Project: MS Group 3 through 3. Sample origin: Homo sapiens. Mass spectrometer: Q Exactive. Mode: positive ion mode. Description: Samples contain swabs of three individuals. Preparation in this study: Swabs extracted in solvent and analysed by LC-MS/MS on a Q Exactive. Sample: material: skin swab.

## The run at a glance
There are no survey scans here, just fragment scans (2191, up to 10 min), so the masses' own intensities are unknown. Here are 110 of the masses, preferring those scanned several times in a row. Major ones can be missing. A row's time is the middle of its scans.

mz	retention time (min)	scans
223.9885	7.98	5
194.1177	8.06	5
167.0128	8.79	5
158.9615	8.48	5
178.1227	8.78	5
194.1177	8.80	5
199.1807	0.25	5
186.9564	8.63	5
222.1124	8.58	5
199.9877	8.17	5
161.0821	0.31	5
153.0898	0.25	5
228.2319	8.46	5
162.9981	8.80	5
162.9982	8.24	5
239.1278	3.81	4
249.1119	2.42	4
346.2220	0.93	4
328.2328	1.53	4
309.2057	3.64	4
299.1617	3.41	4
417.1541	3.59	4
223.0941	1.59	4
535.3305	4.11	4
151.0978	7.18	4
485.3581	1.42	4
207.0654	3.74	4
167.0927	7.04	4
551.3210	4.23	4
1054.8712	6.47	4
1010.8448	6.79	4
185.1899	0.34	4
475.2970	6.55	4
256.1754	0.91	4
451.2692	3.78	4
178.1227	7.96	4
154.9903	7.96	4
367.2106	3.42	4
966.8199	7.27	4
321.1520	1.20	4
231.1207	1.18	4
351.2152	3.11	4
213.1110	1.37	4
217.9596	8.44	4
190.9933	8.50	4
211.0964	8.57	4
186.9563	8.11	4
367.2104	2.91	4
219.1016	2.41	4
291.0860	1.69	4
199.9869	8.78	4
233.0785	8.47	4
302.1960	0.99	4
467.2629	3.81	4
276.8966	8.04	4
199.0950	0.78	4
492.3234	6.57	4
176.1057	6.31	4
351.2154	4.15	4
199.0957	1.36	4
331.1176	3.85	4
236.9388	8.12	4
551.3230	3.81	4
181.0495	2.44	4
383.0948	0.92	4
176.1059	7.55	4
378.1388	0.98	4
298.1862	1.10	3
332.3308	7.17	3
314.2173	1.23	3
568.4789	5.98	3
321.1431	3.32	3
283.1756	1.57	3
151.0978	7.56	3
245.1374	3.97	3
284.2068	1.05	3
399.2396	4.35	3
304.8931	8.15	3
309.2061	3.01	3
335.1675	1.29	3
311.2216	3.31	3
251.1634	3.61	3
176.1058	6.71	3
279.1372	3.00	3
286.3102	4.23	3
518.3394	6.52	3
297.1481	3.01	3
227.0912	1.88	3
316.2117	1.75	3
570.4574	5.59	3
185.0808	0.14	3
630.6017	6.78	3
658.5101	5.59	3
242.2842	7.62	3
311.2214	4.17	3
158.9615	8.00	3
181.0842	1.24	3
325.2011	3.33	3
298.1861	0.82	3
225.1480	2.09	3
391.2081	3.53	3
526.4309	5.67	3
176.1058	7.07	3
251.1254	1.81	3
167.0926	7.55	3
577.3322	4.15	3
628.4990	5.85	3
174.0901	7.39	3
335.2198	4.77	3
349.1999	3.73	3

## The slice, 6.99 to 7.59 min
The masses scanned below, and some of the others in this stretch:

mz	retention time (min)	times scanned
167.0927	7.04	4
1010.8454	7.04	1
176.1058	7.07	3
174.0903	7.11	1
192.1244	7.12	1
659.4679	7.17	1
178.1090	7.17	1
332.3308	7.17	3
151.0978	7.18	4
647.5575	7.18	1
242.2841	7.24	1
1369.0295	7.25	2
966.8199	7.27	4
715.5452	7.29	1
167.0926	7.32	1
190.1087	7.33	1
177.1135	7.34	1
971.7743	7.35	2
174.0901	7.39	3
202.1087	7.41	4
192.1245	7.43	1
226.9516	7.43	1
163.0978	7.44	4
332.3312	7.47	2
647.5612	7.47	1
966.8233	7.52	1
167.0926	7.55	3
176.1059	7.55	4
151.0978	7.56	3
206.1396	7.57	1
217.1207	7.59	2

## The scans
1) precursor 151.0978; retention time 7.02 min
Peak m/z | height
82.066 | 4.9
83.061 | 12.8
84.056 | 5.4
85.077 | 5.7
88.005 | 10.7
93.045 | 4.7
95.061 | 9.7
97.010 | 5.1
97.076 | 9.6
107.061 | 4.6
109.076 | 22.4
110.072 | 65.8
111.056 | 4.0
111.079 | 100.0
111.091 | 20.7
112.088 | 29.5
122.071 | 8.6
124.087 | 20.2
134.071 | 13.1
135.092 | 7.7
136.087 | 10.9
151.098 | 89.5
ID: The ion is C7H11N4+.
Annotated peaks:
  82.066: C5H8N+ (C2H3N3 lost)
  83.061: C4H7N2+ (C3H4N2 lost)
  84.056: C3H6N3+ (C4H5N lost)
  85.077: C4H9N2+ (C3H2N2 lost)
  93.045: C5H5N2+ (C2H6N2 lost)
  95.061: C5H7N2+ (C2H4N2 lost)
  97.076: C5H9N2+ (C2H2N2 lost)
  107.061: C6H7N2+ (CH4N2 lost)
  109.076: C6H9N2+ (CH2N2 lost)
  110.072: C5H8N3+ (C2H3N lost)
  111.091: C6H11N2+ (CN2 lost)
  112.088: C5H10N3+ (C2HN lost)
  122.071: C6H8N3+ (CH3N lost)
  124.087: C6H10N3+ (HCN lost)
  134.071: C7H8N3+ (NH3 lost)
  151.098: C7H11N4+ (precursor)

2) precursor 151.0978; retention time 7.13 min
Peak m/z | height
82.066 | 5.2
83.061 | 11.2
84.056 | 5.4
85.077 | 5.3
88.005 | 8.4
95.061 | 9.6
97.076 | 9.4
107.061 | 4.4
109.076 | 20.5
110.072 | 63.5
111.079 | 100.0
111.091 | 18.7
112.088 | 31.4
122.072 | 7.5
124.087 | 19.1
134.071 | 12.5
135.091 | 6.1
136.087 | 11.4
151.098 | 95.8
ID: The ion is C7H11N4+.
Annotated peaks:
  82.066: C5H8N+ (C2H3N3 lost)
  83.061: C4H7N2+ (C3H4N2 lost)
  84.056: C3H6N3+ (C4H5N lost)
  85.077: C4H9N2+ (C3H2N2 lost)
  95.061: C5H7N2+ (C2H4N2 lost)
  97.076: C5H9N2+ (C2H2N2 lost)
  107.061: C6H7N2+ (CH4N2 lost)
  109.076: C6H9N2+ (CH2N2 lost)
  110.072: C5H8N3+ (C2H3N lost)
  111.091: C6H11N2+ (CN2 lost)
  112.088: C5H10N3+ (C2HN lost)
  122.072: C6H8N3+ (CH3N lost)
  124.087: C6H10N3+ (HCN lost)
  134.071: C7H8N3+ (NH3 lost)
  151.098: C7H11N4+ (precursor)

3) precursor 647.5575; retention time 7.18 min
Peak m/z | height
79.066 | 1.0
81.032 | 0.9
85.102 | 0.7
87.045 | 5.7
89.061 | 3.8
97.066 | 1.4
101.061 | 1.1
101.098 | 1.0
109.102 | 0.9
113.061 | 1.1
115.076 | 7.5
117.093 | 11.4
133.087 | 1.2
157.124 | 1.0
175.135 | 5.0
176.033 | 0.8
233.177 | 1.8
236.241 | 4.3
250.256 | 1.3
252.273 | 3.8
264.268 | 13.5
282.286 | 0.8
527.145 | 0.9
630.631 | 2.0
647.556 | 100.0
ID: Low-mass fragments fit 115.076 C6H11O2+, 87.045 C4H7O2+, 85.102 C6H13+.

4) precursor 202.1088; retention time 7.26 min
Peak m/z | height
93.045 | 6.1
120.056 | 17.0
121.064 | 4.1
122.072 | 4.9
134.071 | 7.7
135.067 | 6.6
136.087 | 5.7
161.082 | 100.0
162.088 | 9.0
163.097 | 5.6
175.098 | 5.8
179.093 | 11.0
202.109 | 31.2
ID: The ion is C10H12N5+.
Annotated peaks:
  93.045: C5H5N2+ (C5H7N3 lost)
  120.056: C6H6N3+ (C4H6N2 lost)
  122.072: C6H8N3+ (C4H4N2 lost)
  134.071: C7H8N3+ (C3H4N2 lost)
  135.067: C6H7N4+ (C4H5N lost)
  136.087: C7H10N3+ (C3H2N2 lost)
  161.082: C8H9N4+ (C2H3N lost)
  163.097: C8H11N4+ (C2HN lost)
  175.098: C9H11N4+ (HCN lost)
  202.109: C10H12N5+ (precursor)

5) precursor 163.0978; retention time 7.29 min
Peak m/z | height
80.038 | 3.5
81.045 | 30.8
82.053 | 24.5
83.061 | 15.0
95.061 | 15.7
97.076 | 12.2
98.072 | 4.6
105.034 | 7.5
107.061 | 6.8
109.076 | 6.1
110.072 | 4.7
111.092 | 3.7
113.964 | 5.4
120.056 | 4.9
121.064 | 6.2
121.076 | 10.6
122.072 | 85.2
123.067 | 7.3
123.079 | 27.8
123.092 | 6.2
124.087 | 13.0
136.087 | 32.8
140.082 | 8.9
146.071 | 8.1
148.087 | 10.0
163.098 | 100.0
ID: The ion is C8H11N4+.
Annotated peaks:
  81.045: C4H5N2+ (C4H6N2 lost)
  83.061: C4H7N2+ (C4H4N2 lost)
  95.061: C5H7N2+ (C3H4N2 lost)
  97.076: C5H9N2+ (C3H2N2 lost)
  98.072: C4H8N3+ (C4H3N lost)
  107.061: C6H7N2+ (C2H4N2 lost)
  109.076: C6H9N2+ (C2H2N2 lost)
  110.072: C5H8N3+ (C3H3N lost)
  120.056: C6H6N3+ (C2H5N lost)
  121.076: C7H9N2+ (CH2N2 lost)
  122.072: C6H8N3+ (C2H3N lost)
  123.067: C5H7N4+ (C3H4 lost)
  123.079: C6H9N3+•
  123.092: C7H11N2+ (CN2 lost)
  124.087: C6H10N3+ (C2HN lost)
  136.087: C7H10N3+ (HCN lost)
  146.071: C8H8N3+ (NH3 lost)
  163.098: C8H11N4+ (precursor)

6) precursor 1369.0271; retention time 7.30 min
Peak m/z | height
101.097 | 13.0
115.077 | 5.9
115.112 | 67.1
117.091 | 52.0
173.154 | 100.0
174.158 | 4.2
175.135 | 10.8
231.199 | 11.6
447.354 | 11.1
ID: Low-mass fragments fit 117.091 C6H13O2+, 115.112 C7H15O+.

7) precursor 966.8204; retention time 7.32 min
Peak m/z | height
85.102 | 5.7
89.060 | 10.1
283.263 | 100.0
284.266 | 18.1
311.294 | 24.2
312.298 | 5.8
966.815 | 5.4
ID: Low-mass fragments fit 89.060 C4H9O2+, 85.102 C6H13+.

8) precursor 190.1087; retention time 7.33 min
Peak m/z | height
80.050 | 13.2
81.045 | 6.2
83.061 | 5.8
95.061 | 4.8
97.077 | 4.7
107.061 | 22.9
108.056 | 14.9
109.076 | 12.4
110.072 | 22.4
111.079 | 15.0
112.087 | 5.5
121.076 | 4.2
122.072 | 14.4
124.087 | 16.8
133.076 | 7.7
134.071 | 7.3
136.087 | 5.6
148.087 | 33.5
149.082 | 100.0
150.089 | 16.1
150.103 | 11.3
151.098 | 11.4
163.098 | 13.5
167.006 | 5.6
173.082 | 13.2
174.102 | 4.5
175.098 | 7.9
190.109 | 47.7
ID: The ion is C9H12N5+.
Annotated peaks:
  80.050: C5H6N+ (C4H6N4 lost)
  81.045: C4H5N2+ (C5H7N3 lost)
  83.061: C4H7N2+ (C5H5N3 lost)
  95.061: C5H7N2+ (C4H5N3 lost)
  97.077: C5H9N2+ (C4H3N3 lost)
  107.061: C6H7N2+ (C3H5N3 lost)
  108.056: C5H6N3+ (C4H6N2 lost)
  109.076: C6H9N2+ (C3H3N3 lost)
  110.072: C5H8N3+ (C4H4N2 lost)
  112.087: C5H10N3+ (C4H2N2 lost)
  121.076: C7H9N2+ (C2H3N3 lost)
  122.072: C6H8N3+ (C3H4N2 lost)
  124.087: C6H10N3+ (C3H2N2 lost)
  134.071: C7H8N3+ (C2H4N2 lost)
  136.087: C7H10N3+ (C2H2N2 lost)
  148.087: C8H10N3+ (CH2N2 lost)
  149.082: C7H9N4+ (C2H3N lost)
  150.089: C7H10N4+•
  150.103: C8H12N3+ (CN2 lost)
  151.098: C7H11N4+ (C2HN lost)
  163.098: C8H11N4+ (HCN lost)
  173.082: C9H9N4+ (NH3 lost)
  190.109: C9H12N5+ (precursor)

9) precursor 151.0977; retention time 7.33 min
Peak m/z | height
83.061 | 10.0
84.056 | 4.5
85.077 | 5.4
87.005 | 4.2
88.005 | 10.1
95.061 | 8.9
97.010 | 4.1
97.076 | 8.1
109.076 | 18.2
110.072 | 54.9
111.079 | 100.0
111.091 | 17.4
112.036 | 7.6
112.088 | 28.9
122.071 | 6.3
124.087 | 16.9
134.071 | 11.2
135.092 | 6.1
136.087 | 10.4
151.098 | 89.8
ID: The ion is C7H11N4+.
Annotated peaks:
  83.061: C4H7N2+ (C3H4N2 lost)
  84.056: C3H6N3+ (C4H5N lost)
  85.077: C4H9N2+ (C3H2N2 lost)
  95.061: C5H7N2+ (C2H4N2 lost)
  97.076: C5H9N2+ (C2H2N2 lost)
  109.076: C6H9N2+ (CH2N2 lost)
  110.072: C5H8N3+ (C2H3N lost)
  111.091: C6H11N2+ (CN2 lost)
  112.088: C5H10N3+ (C2HN lost)
  122.071: C6H8N3+ (CH3N lost)
  124.087: C6H10N3+ (HCN lost)
  134.071: C7H8N3+ (NH3 lost)
  151.098: C7H11N4+ (precursor)

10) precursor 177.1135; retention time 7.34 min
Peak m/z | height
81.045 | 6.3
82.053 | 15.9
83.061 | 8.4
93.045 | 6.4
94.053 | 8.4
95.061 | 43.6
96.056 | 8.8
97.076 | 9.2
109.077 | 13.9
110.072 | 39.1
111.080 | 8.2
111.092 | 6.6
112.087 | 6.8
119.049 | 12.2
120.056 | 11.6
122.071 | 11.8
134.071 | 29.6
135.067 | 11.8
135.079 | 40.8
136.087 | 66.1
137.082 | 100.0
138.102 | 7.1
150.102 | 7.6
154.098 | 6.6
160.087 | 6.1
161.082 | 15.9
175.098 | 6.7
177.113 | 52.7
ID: The ion is C9H13N4+.
Annotated peaks:
  81.045: C4H5N2+ (C5H8N2 lost)
  83.061: C4H7N2+ (C5H6N2 lost)
  93.045: C5H5N2+ (C4H8N2 lost)
  95.061: C5H7N2+ (C4H6N2 lost)
  96.056: C4H6N3+ (C5H7N lost)
  97.076: C5H9N2+ (C4H4N2 lost)
  109.077: C6H9N2+ (C3H4N2 lost)
  110.072: C5H8N3+ (C4H5N lost)
  111.092: C6H11N2+ (C3H2N2 lost)
  112.087: C5H10N3+ (C4H3N lost)
  120.056: C6H6N3+ (C3H7N lost)
  122.071: C6H8N3+ (C3H5N lost)
  134.071: C7H8N3+ (C2H5N lost)
  135.067: C6H7N4+ (C3H6 lost)
  135.079: C7H9N3+•
  136.087: C7H10N3+ (C2H3N lost)
  137.082: C6H9N4+ (C3H4 lost)
  138.102: C7H12N3+ (C2HN lost)
  150.102: C8H12N3+ (HCN lost)
  160.087: C9H10N3+ (NH3 lost)
  161.082: C8H9N4+ (CH4 lost)
  177.113: C9H13N4+ (precursor)

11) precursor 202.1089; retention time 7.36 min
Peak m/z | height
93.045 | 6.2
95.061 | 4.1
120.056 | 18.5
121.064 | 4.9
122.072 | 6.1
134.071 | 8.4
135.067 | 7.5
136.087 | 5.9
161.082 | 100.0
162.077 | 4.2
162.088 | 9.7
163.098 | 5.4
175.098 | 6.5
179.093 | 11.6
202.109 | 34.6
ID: The ion is C10H12N5+.
Annotated peaks:
  93.045: C5H5N2+ (C5H7N3 lost)
  95.061: C5H7N2+ (C5H5N3 lost)
  120.056: C6H6N3+ (C4H6N2 lost)
  122.072: C6H8N3+ (C4H4N2 lost)
  134.071: C7H8N3+ (C3H4N2 lost)
  135.067: C6H7N4+ (C4H5N lost)
  136.087: C7H10N3+ (C3H2N2 lost)
  161.082: C8H9N4+ (C2H3N lost)
  162.077: C7H8N5+ (C3H4 lost)
  163.098: C8H11N4+ (C2HN lost)
  175.098: C9H11N4+ (HCN lost)
  202.109: C10H12N5+ (precursor)

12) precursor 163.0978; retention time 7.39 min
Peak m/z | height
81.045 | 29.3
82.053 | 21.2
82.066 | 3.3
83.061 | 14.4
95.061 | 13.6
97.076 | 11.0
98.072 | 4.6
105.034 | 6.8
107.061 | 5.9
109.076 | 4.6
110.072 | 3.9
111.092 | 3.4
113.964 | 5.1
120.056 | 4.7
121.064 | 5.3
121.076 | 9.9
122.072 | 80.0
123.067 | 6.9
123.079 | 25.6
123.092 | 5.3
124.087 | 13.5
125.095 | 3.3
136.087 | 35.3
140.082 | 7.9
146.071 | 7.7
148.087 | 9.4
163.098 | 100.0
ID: The ion is C8H11N4+.
Annotated peaks:
  81.045: C4H5N2+ (C4H6N2 lost)
  82.066: C5H8N+ (C3H3N3 lost)
  83.061: C4H7N2+ (C4H4N2 lost)
  95.061: C5H7N2+ (C3H4N2 lost)
  97.076: C5H9N2+ (C3H2N2 lost)
  98.072: C4H8N3+ (C4H3N lost)
  107.061: C6H7N2+ (C2H4N2 lost)
  109.076: C6H9N2+ (C2H2N2 lost)
  110.072: C5H8N3+ (C3H3N lost)
  120.056: C6H6N3+ (C2H5N lost)
  121.076: C7H9N2+ (CH2N2 lost)
  122.072: C6H8N3+ (C2H3N lost)
  123.067: C5H7N4+ (C3H4 lost)
  123.079: C6H9N3+•
  123.092: C7H11N2+ (CN2 lost)
  124.087: C6H10N3+ (C2HN lost)
  136.087: C7H10N3+ (HCN lost)
  146.071: C8H8N3+ (NH3 lost)
  163.098: C8H11N4+ (precursor)

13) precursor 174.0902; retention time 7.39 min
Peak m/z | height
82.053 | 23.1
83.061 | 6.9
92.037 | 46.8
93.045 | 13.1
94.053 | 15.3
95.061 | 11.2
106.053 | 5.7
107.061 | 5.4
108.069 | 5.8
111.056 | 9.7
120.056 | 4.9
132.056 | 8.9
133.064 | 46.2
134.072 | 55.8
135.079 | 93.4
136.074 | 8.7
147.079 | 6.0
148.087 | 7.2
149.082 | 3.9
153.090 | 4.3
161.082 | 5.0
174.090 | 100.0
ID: Low-mass fragments fit 132.056 C7H6N3+, 120.056 C6H6N3+, 107.061 C6H7N2+.

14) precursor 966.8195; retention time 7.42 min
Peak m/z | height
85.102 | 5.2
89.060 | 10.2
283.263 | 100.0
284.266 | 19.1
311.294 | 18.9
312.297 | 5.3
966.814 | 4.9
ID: Low-mass fragments fit 89.060 C4H9O2+, 85.102 C6H13+.

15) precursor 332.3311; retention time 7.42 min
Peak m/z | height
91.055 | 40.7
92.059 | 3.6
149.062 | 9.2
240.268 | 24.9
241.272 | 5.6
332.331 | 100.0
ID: The ion is C23H42N+. Class: Benzene and substituted derivatives.
Annotated peaks:
  91.055: C7H7+
  240.268: C16H34N+ (C7H8 lost)
  332.331: C23H42N+ (precursor)

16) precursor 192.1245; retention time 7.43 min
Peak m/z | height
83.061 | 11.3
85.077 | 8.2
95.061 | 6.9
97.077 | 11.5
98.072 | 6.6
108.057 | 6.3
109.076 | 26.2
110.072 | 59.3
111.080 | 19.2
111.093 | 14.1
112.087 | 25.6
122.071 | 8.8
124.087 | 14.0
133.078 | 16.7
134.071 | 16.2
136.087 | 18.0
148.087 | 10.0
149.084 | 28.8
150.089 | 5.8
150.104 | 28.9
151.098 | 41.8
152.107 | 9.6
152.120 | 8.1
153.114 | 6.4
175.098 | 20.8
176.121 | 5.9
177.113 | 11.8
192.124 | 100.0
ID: The ion is C9H14N5+.
Annotated peaks:
  83.061: C4H7N2+ (C5H7N3 lost)
  85.077: C4H9N2+ (C5H5N3 lost)
  95.061: C5H7N2+ (C4H7N3 lost)
  97.077: C5H9N2+ (C4H5N3 lost)
  98.072: C4H8N3+ (C5H6N2 lost)
  109.076: C6H9N2+ (C3H5N3 lost)
  110.072: C5H8N3+ (C4H6N2 lost)
  112.087: C5H10N3+ (C4H4N2 lost)
  122.071: C6H8N3+ (C3H6N2 lost)
  124.087: C6H10N3+ (C3H4N2 lost)
  134.071: C7H8N3+ (C2H6N2 lost)
  136.087: C7H10N3+ (C2H4N2 lost)
  148.087: C8H10N3+ (CH4N2 lost)
  151.098: C7H11N4+ (C2H3N lost)
  153.114: C7H13N4+ (C2HN lost)
  175.098: C9H11N4+ (NH3 lost)
  192.124: C9H14N5+ (precursor)

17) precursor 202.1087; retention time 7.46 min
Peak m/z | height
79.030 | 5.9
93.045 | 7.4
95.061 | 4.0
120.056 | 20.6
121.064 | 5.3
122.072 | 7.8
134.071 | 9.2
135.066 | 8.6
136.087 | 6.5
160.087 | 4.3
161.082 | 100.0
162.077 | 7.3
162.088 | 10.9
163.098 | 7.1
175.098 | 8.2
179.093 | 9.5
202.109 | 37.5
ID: The ion is C10H12N5+.
Annotated peaks:
  79.030: C4H3N2+ (C6H9N3 lost)
  93.045: C5H5N2+ (C5H7N3 lost)
  95.061: C5H7N2+ (C5H5N3 lost)
  120.056: C6H6N3+ (C4H6N2 lost)
  122.072: C6H8N3+ (C4H4N2 lost)
  134.071: C7H8N3+ (C3H4N2 lost)
  135.066: C6H7N4+ (C4H5N lost)
  136.087: C7H10N3+ (C3H2N2 lost)
  160.087: C9H10N3+ (CH2N2 lost)
  161.082: C8H9N4+ (C2H3N lost)
  162.077: C7H8N5+ (C3H4 lost)
  163.098: C8H11N4+ (C2HN lost)
  175.098: C9H11N4+ (HCN lost)
  202.109: C10H12N5+ (precursor)

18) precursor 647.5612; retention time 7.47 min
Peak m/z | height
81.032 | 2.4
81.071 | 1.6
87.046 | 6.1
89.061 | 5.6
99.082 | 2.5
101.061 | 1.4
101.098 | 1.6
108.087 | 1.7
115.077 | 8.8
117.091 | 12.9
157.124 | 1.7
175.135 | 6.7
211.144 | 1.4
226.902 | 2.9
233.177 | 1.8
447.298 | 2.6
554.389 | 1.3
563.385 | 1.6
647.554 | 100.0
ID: Low-mass fragments fit 117.091 C6H13O2+, 101.061 C5H9O2+.

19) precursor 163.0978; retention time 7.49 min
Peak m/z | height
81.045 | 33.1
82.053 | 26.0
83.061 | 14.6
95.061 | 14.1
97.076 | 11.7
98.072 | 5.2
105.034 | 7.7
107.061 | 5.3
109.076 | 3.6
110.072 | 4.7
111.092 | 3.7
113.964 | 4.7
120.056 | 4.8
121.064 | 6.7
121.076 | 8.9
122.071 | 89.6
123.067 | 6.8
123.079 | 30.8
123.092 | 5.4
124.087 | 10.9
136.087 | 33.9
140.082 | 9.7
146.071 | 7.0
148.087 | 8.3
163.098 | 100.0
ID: The ion is C8H11N4+.
Annotated peaks:
  81.045: C4H5N2+ (C4H6N2 lost)
  83.061: C4H7N2+ (C4H4N2 lost)
  95.061: C5H7N2+ (C3H4N2 lost)
  97.076: C5H9N2+ (C3H2N2 lost)
  98.072: C4H8N3+ (C4H3N lost)
  107.061: C6H7N2+ (C2H4N2 lost)
  109.076: C6H9N2+ (C2H2N2 lost)
  110.072: C5H8N3+ (C3H3N lost)
  120.056: C6H6N3+ (C2H5N lost)
  121.076: C7H9N2+ (CH2N2 lost)
  122.071: C6H8N3+ (C2H3N lost)
  123.067: C5H7N4+ (C3H4 lost)
  123.079: C6H9N3+•
  123.092: C7H11N2+ (CN2 lost)
  124.087: C6H10N3+ (C2HN lost)
  136.087: C7H10N3+ (HCN lost)
  146.071: C8H8N3+ (NH3 lost)
  163.098: C8H11N4+ (precursor)

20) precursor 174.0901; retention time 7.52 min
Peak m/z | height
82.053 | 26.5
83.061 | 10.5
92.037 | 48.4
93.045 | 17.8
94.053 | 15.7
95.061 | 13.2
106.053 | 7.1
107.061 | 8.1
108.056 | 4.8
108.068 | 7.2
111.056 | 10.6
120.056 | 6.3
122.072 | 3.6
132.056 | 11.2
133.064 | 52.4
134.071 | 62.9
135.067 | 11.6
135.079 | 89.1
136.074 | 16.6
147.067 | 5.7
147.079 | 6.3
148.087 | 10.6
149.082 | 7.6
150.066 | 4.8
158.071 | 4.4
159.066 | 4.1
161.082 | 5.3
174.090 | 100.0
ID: Low-mass fragments fit 147.067 C7H7N4+, 134.071 C7H8N3+, 132.056 C7H6N3+, 120.056 C6H6N3+, 107.061 C6H7N2+.

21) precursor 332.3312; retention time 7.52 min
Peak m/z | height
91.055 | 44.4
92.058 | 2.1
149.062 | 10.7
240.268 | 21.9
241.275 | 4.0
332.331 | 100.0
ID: The ion is C23H42N+. Class: Benzene and substituted derivatives.
Annotated peaks:
  91.055: C7H7+
  240.268: C16H34N+ (C7H8 lost)
  332.331: C23H42N+ (precursor)

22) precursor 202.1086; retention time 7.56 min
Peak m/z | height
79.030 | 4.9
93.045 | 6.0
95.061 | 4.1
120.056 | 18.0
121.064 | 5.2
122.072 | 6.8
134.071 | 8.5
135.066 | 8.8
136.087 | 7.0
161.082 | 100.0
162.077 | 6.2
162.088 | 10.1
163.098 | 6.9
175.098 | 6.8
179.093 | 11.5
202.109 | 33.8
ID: The ion is C10H12N5+.
Annotated peaks:
  79.030: C4H3N2+ (C6H9N3 lost)
  93.045: C5H5N2+ (C5H7N3 lost)
  95.061: C5H7N2+ (C5H5N3 lost)
  120.056: C6H6N3+ (C4H6N2 lost)
  122.072: C6H8N3+ (C4H4N2 lost)
  134.071: C7H8N3+ (C3H4N2 lost)
  135.066: C6H7N4+ (C4H5N lost)
  136.087: C7H10N3+ (C3H2N2 lost)
  161.082: C8H9N4+ (C2H3N lost)
  162.077: C7H8N5+ (C3H4 lost)
  163.098: C8H11N4+ (C2HN lost)
  175.098: C9H11N4+ (HCN lost)
  202.109: C10H12N5+ (precursor)

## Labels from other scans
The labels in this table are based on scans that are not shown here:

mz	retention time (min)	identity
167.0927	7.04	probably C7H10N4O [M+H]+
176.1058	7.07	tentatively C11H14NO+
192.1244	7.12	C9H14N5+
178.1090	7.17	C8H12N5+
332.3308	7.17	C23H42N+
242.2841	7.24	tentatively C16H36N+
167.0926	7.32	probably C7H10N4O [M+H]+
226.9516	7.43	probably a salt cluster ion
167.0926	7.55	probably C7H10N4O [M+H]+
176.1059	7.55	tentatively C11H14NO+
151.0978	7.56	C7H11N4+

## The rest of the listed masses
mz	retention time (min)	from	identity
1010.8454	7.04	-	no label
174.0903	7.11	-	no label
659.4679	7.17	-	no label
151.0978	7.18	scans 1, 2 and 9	C7H11N4+
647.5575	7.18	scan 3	no label
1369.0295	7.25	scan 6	no label
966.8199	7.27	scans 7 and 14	no label
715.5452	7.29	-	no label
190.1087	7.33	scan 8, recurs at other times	C9H12N5+ (perhaps background, or a peak's tail)
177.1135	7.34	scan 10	C9H13N4+
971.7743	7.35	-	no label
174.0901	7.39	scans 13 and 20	no label
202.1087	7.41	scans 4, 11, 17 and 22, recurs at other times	C10H12N5+ (perhaps background, or a peak's tail)
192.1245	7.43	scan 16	C9H14N5+
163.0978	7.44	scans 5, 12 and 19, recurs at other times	C8H11N4+ (perhaps background, or a peak's tail)
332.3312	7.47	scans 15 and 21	C23H42N+
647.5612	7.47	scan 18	no label
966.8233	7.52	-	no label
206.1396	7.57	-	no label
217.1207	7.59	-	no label